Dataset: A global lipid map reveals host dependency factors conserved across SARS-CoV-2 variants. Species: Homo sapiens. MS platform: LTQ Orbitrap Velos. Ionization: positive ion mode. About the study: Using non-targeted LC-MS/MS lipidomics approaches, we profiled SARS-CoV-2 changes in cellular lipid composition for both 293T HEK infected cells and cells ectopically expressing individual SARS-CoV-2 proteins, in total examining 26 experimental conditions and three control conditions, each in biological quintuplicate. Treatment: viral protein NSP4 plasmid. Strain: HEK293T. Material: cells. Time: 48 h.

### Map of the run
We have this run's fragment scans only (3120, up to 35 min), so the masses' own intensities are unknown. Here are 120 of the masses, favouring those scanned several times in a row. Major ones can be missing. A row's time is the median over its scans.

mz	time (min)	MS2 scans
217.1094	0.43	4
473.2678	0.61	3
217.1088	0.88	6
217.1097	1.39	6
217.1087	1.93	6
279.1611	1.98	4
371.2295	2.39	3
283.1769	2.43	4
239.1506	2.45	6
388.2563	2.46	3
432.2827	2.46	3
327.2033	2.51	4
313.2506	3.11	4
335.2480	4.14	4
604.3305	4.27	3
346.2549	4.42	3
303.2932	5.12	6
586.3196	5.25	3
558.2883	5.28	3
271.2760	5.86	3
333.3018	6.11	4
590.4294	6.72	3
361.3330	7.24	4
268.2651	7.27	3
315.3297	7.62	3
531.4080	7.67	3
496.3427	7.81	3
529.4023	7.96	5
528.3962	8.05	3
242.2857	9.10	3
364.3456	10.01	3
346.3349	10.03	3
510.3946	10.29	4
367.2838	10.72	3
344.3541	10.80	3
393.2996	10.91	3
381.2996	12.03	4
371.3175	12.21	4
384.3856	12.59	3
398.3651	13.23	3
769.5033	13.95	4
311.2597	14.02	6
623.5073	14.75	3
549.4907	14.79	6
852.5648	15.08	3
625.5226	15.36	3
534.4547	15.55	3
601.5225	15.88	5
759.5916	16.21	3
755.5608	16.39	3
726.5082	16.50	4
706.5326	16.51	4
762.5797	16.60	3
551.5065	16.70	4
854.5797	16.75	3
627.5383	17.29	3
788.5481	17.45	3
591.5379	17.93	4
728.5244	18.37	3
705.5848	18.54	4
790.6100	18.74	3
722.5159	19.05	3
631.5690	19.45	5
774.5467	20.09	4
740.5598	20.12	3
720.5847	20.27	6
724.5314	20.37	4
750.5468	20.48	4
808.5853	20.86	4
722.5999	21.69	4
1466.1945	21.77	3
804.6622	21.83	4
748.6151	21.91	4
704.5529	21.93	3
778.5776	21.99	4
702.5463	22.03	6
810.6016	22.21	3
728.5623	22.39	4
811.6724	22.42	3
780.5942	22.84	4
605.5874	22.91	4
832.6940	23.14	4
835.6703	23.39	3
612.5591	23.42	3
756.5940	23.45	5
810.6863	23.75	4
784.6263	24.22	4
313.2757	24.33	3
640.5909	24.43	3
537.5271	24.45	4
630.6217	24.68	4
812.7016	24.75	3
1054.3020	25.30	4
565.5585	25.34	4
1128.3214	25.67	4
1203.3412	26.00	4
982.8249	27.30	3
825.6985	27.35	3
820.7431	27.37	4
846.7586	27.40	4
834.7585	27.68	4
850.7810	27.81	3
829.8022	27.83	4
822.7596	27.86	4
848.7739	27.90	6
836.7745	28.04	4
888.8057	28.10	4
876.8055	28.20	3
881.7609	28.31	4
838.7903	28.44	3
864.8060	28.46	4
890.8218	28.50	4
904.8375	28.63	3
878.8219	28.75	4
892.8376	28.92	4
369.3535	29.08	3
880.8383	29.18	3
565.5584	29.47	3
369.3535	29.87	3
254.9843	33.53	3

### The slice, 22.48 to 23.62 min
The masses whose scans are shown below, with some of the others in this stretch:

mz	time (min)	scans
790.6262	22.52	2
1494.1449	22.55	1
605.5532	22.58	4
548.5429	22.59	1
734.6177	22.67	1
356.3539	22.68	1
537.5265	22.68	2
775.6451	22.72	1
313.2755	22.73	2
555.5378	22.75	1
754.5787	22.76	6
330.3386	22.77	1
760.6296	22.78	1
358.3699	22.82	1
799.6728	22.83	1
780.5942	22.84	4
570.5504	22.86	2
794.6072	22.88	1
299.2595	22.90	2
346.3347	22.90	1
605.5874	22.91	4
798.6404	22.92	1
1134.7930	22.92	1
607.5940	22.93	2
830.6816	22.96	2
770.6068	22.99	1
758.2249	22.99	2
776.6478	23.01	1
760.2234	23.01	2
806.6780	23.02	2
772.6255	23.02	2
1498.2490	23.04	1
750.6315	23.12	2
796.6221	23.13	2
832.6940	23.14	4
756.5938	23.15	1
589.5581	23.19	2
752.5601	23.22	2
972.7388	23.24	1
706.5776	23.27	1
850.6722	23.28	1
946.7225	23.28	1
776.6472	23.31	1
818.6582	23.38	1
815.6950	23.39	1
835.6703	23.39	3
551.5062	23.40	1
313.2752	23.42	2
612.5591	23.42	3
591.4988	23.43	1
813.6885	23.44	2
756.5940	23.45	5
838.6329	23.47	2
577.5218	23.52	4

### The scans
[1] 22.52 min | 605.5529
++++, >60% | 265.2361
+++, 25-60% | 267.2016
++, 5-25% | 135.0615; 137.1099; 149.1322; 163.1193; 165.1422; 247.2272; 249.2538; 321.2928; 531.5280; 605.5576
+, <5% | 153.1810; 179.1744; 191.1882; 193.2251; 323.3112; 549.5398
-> Ion formula probably C39H73O4+. This scan alone may not settle the call. Much of the strong signal is not assigned to this ion.

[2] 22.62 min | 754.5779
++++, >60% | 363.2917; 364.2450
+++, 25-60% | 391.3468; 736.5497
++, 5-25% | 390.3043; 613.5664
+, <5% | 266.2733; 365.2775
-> Ion C43H81NO7P+, likely [M+H]+ of C43H80NO7P; structure open. Estimated probability 0.83. Likely class: Glycerophospholipids.
Assigned peaks:
  391.3468 C25H45NO2+•
  363.2917 C23H39O3+

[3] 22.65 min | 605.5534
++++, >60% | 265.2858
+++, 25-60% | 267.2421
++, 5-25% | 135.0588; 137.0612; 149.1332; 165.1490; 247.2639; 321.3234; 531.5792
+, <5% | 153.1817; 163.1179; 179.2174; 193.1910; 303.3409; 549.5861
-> Ion formula probably C39H73O4+. This scan alone may not settle the call. Much of the strong signal is not assigned to this ion.

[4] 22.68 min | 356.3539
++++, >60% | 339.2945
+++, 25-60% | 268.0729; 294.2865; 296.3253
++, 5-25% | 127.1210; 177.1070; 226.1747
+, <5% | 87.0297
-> Ion formula probably C22H46NO2+.

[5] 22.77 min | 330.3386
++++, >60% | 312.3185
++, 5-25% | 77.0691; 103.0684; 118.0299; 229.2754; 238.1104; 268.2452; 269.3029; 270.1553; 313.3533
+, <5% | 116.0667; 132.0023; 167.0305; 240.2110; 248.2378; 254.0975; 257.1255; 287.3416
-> Ion formula probably C20H44NO2+. Much of the strong signal is not assigned to this ion.

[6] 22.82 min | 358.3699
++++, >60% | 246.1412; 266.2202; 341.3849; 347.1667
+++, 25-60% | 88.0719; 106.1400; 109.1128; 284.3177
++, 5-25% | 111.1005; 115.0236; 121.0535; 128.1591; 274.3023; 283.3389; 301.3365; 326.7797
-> Ion formula probably C22H48NO2+.

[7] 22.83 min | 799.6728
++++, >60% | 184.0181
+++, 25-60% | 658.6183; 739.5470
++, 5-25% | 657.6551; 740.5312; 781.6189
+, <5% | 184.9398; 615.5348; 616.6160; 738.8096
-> Ion formula probably C46H92N2O6P+. This scan alone may not settle the call.

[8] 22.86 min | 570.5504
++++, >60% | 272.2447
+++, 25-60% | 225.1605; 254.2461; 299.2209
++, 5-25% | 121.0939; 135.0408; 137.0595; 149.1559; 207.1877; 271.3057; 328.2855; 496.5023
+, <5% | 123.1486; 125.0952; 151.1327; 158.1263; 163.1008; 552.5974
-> Ion formula probably C35H72NO4+. This scan alone may not settle the call. Much of the strong signal is not assigned to this ion.

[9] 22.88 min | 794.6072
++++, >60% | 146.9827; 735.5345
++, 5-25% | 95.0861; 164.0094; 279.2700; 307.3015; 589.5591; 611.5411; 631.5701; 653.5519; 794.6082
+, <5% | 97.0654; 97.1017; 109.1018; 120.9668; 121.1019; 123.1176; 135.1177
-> A weak lead: PC O-36:2, C44H86NO7P, [M+Na]+. Estimated probability 0.64.
Assigned peaks:
  794.6082 precursor
  735.5345 C41H77NaO7P+
  631.5701 C41H75O4+
  611.5411 C39H72NaO3+
  589.5591 C39H73O3+
  307.3015 C21H39O+
  279.2700 C19H35O+
  164.0094 C2H8NNaO4P+
  146.9827 C2H5NaO4P+
  135.1177 C10H15+
  121.1019 C9H13+
  95.0861 C7H11+

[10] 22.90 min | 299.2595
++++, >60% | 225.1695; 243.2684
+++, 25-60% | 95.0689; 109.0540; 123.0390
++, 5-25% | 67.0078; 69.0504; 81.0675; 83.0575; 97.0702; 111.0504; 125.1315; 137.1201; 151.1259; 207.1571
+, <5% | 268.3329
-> Ion C18H35O3+, likely [M+H]+ of C18H34O3; structure open. Much of the strong signal is not assigned to this ion.

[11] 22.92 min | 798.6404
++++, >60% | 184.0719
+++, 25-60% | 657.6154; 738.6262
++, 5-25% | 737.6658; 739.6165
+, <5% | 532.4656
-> Ion formula C46H89NO7P+; adduct and structure open. This scan alone may not settle the call.

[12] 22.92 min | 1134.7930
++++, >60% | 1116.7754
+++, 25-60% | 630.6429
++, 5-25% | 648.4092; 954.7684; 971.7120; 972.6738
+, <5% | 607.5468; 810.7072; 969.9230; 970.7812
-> Ion formula probably C60H112NO18+.

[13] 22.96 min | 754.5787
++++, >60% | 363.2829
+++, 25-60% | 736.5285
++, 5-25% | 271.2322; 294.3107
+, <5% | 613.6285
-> Ion formula probably C43H81NO7P+. Estimated probability 0.79. Likely class: Glycerophospholipids.

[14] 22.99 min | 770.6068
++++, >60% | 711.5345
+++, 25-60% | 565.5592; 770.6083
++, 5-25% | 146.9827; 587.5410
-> Ion C42H86NNaO7P+, likely [M+Na]+ of C42H86NO7P; structure open. Estimated probability 0.87.
Assigned peaks:
  770.6083 precursor
  711.5345 C39H77NaO7P+
  587.5410 C37H72NaO3+
  565.5592 C37H73O3+
  146.9827 C2H5NaO4P+

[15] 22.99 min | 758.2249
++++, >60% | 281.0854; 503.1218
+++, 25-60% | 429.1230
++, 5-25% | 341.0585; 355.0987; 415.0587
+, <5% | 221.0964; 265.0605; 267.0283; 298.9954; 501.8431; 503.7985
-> Reads as siloxane background ion. This scan alone may not settle the call. Estimated probability 0.93.

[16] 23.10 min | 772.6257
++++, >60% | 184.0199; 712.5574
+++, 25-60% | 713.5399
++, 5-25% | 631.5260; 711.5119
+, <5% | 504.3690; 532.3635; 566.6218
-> Ion formula probably C44H87NO7P+. This scan alone may not settle the call.

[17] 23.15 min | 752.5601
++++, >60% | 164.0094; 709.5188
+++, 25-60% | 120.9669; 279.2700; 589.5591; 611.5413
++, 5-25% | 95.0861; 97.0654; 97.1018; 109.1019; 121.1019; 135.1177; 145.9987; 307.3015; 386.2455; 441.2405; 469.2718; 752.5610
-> Ion C41H80NNaO7P+, likely [M+Na]+ of C41H80NO7P; structure open. This scan alone may not settle the call. Estimated probability 0.84.
Assigned peaks:
  752.5610 precursor
  709.5188 C39H75NaO7P+
  611.5413 C39H72NaO3+
  589.5591 C39H73O3+
  469.2718 C23H43NaO6P+
  441.2405 C21H39NaO6P+
  386.2455 C18H38NNaO4P+
  307.3015 C21H39O+
  279.2700 C19H35O+
  164.0094 C2H8NNaO4P+
  145.9987 C2H6NNaO3P+
  135.1177 C10H15+
  121.1019 C9H13+
  109.1019 C8H13+
  97.1018 C7H13+
  97.0654 C6H9O+
  95.0861 C7H11+

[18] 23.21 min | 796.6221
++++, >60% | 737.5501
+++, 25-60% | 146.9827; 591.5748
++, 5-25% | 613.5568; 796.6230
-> Ion formula probably C44H88NNaO7P+. Estimated probability 0.80.
Assigned peaks:
  796.6230 precursor
  737.5501 C41H79NaO7P+
  613.5568 C39H74NaO3+
  591.5748 C39H75O3+
  146.9827 C2H5NaO4P+

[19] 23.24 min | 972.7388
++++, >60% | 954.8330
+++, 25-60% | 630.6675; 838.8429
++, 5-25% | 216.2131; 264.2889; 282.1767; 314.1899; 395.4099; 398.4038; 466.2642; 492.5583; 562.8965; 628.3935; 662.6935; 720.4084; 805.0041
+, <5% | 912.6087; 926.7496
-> Ion formula C54H102NO13+; adduct and structure open. This scan alone may not settle the call.

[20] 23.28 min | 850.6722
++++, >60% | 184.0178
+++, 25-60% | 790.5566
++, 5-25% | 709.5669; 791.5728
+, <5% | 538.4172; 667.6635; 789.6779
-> A weak lead: PC 42:3, C50H94NO8P, [M+H-H2O]+. This scan alone may not settle the call. Estimated probability 0.69.
Assigned peaks:
  184.0178 C7H7NO3P+

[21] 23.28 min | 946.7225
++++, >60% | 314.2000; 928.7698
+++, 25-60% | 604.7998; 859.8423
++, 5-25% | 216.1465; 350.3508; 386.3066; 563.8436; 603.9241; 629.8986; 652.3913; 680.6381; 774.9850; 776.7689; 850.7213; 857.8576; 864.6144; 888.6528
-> Ion formula probably C52H100NO13+. This scan alone may not settle the call.

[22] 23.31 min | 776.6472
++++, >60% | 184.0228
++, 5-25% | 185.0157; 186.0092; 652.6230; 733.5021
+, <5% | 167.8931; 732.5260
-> Ion formula probably C44H89NO7P+. What was isolated is the M+2 isotope of that ion.

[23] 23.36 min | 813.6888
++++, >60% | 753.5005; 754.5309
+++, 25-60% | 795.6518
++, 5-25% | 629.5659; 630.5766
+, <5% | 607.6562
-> Ion formula C47H94N2O6P+; adduct and structure open. This scan alone may not settle the call. Much of the strong signal is not assigned to this ion.

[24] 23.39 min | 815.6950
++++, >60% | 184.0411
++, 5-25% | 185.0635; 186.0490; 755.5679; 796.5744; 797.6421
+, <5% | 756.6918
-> A weak lead: SM 42:2;O2, C47H93N2O6P, [M+H]+. What was isolated is the M+2 isotope of that ion. Estimated probability 0.68.

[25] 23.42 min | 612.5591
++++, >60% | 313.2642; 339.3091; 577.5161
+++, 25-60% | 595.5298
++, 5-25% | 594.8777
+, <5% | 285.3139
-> Ion formula C37H74NO5+; adduct and structure open.

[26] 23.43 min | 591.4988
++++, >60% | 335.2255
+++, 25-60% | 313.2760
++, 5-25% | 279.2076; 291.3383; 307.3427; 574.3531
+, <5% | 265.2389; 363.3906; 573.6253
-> Ion formula C35H68NaO5+; adduct and structure open. Another ion of the same compound would help confirm this.

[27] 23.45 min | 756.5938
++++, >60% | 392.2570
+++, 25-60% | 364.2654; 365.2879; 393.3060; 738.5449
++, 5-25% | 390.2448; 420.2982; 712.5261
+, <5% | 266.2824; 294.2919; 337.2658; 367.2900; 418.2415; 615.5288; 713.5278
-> Ion formula probably C43H83NO7P+.

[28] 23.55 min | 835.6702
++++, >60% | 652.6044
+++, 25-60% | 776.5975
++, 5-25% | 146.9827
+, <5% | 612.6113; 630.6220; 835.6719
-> [M+Na]+ of SM 42:2;O2, C47H93N2O6P. Estimated probability 0.95.
Assigned peaks:
  835.6719 precursor
  776.5975 C44H84NNaO6P+
  652.6044 C42H79NNaO2+
  146.9827 C2H5NaO4P+

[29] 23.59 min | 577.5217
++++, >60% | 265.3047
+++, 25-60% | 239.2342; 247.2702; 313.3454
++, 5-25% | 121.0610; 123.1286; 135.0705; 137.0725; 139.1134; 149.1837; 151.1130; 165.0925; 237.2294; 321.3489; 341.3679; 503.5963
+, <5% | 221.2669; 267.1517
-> Ion formula C37H69O4+; adduct and structure open. This scan alone may not settle the call. Much of the strong signal is not assigned to this ion.

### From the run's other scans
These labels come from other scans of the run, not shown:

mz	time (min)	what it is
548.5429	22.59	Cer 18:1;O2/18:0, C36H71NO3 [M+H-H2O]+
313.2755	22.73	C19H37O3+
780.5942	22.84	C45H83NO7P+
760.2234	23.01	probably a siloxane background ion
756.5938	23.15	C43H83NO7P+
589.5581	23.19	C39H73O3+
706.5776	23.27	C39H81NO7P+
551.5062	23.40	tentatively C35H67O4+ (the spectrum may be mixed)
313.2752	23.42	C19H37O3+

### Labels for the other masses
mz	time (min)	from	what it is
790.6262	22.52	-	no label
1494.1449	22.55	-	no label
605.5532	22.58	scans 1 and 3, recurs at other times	tentatively C39H73O4+ (the spectrum may be mixed) (perhaps background, or a peak's tail)
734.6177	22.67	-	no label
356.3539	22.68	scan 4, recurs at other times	tentatively C22H46NO2+ (perhaps background, or a peak's tail)
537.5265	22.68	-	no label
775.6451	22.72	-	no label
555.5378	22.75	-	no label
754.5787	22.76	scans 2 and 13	probably C43H80NO7P [M+H]+
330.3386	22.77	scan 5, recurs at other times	tentatively C20H44NO2+ (the spectrum may be mixed) (perhaps background, or a peak's tail)
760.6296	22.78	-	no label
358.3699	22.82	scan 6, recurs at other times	tentatively C22H48NO2+ (perhaps background, or a peak's tail)
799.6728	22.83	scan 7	tentatively C46H92N2O6P+
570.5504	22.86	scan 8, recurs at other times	tentatively C35H72NO4+ (the spectrum may be mixed) (perhaps background, or a peak's tail)
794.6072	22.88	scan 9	tentatively PC O-36:2, C44H86NO7P [M+Na]+
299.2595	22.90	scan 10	probably C18H34O3 [M+H]+ (the spectrum may be mixed)
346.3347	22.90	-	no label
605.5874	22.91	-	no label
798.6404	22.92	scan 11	probably C46H89NO7P+
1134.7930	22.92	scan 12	tentatively C60H112NO18+
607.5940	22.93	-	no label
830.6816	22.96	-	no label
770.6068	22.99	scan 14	probably C42H86NO7P [M+Na]+
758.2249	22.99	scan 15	probably a siloxane background ion
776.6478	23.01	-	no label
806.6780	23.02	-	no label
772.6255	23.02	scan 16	tentatively C44H87NO7P+
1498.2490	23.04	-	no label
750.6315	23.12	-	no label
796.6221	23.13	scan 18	tentatively C44H88NNaO7P+
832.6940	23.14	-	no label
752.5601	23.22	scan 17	probably C41H80NO7P [M+Na]+
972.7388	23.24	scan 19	probably C54H102NO13+
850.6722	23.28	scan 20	tentatively PC 42:3, C50H94NO8P [M+H-H2O]+
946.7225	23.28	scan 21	tentatively C52H100NO13+
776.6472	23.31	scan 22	perhaps an isotope peak of C44H89NO7P+
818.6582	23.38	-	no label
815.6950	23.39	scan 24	perhaps an isotope peak of C47H94N2O6P+
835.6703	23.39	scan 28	SM 42:2;O2, C47H93N2O6P [M+Na]+
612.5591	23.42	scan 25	probably C37H74NO5+
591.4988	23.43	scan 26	probably C35H68NaO5+
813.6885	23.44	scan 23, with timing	probably [M+H]+ of the molecule that gives 835.6703 (SM 42:2;O2)
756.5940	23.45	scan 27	tentatively C43H83NO7P+
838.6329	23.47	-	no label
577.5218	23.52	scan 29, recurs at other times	probably C37H69O4+ (the spectrum may be mixed) (perhaps background, or a peak's tail)

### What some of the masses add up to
- At 23.39 min, 2 masses probably come from one molecule, SM 42:2;O2 (C47H93N2O6P): 835.6703 [M+Na]+ and 813.6885 [M+H]+.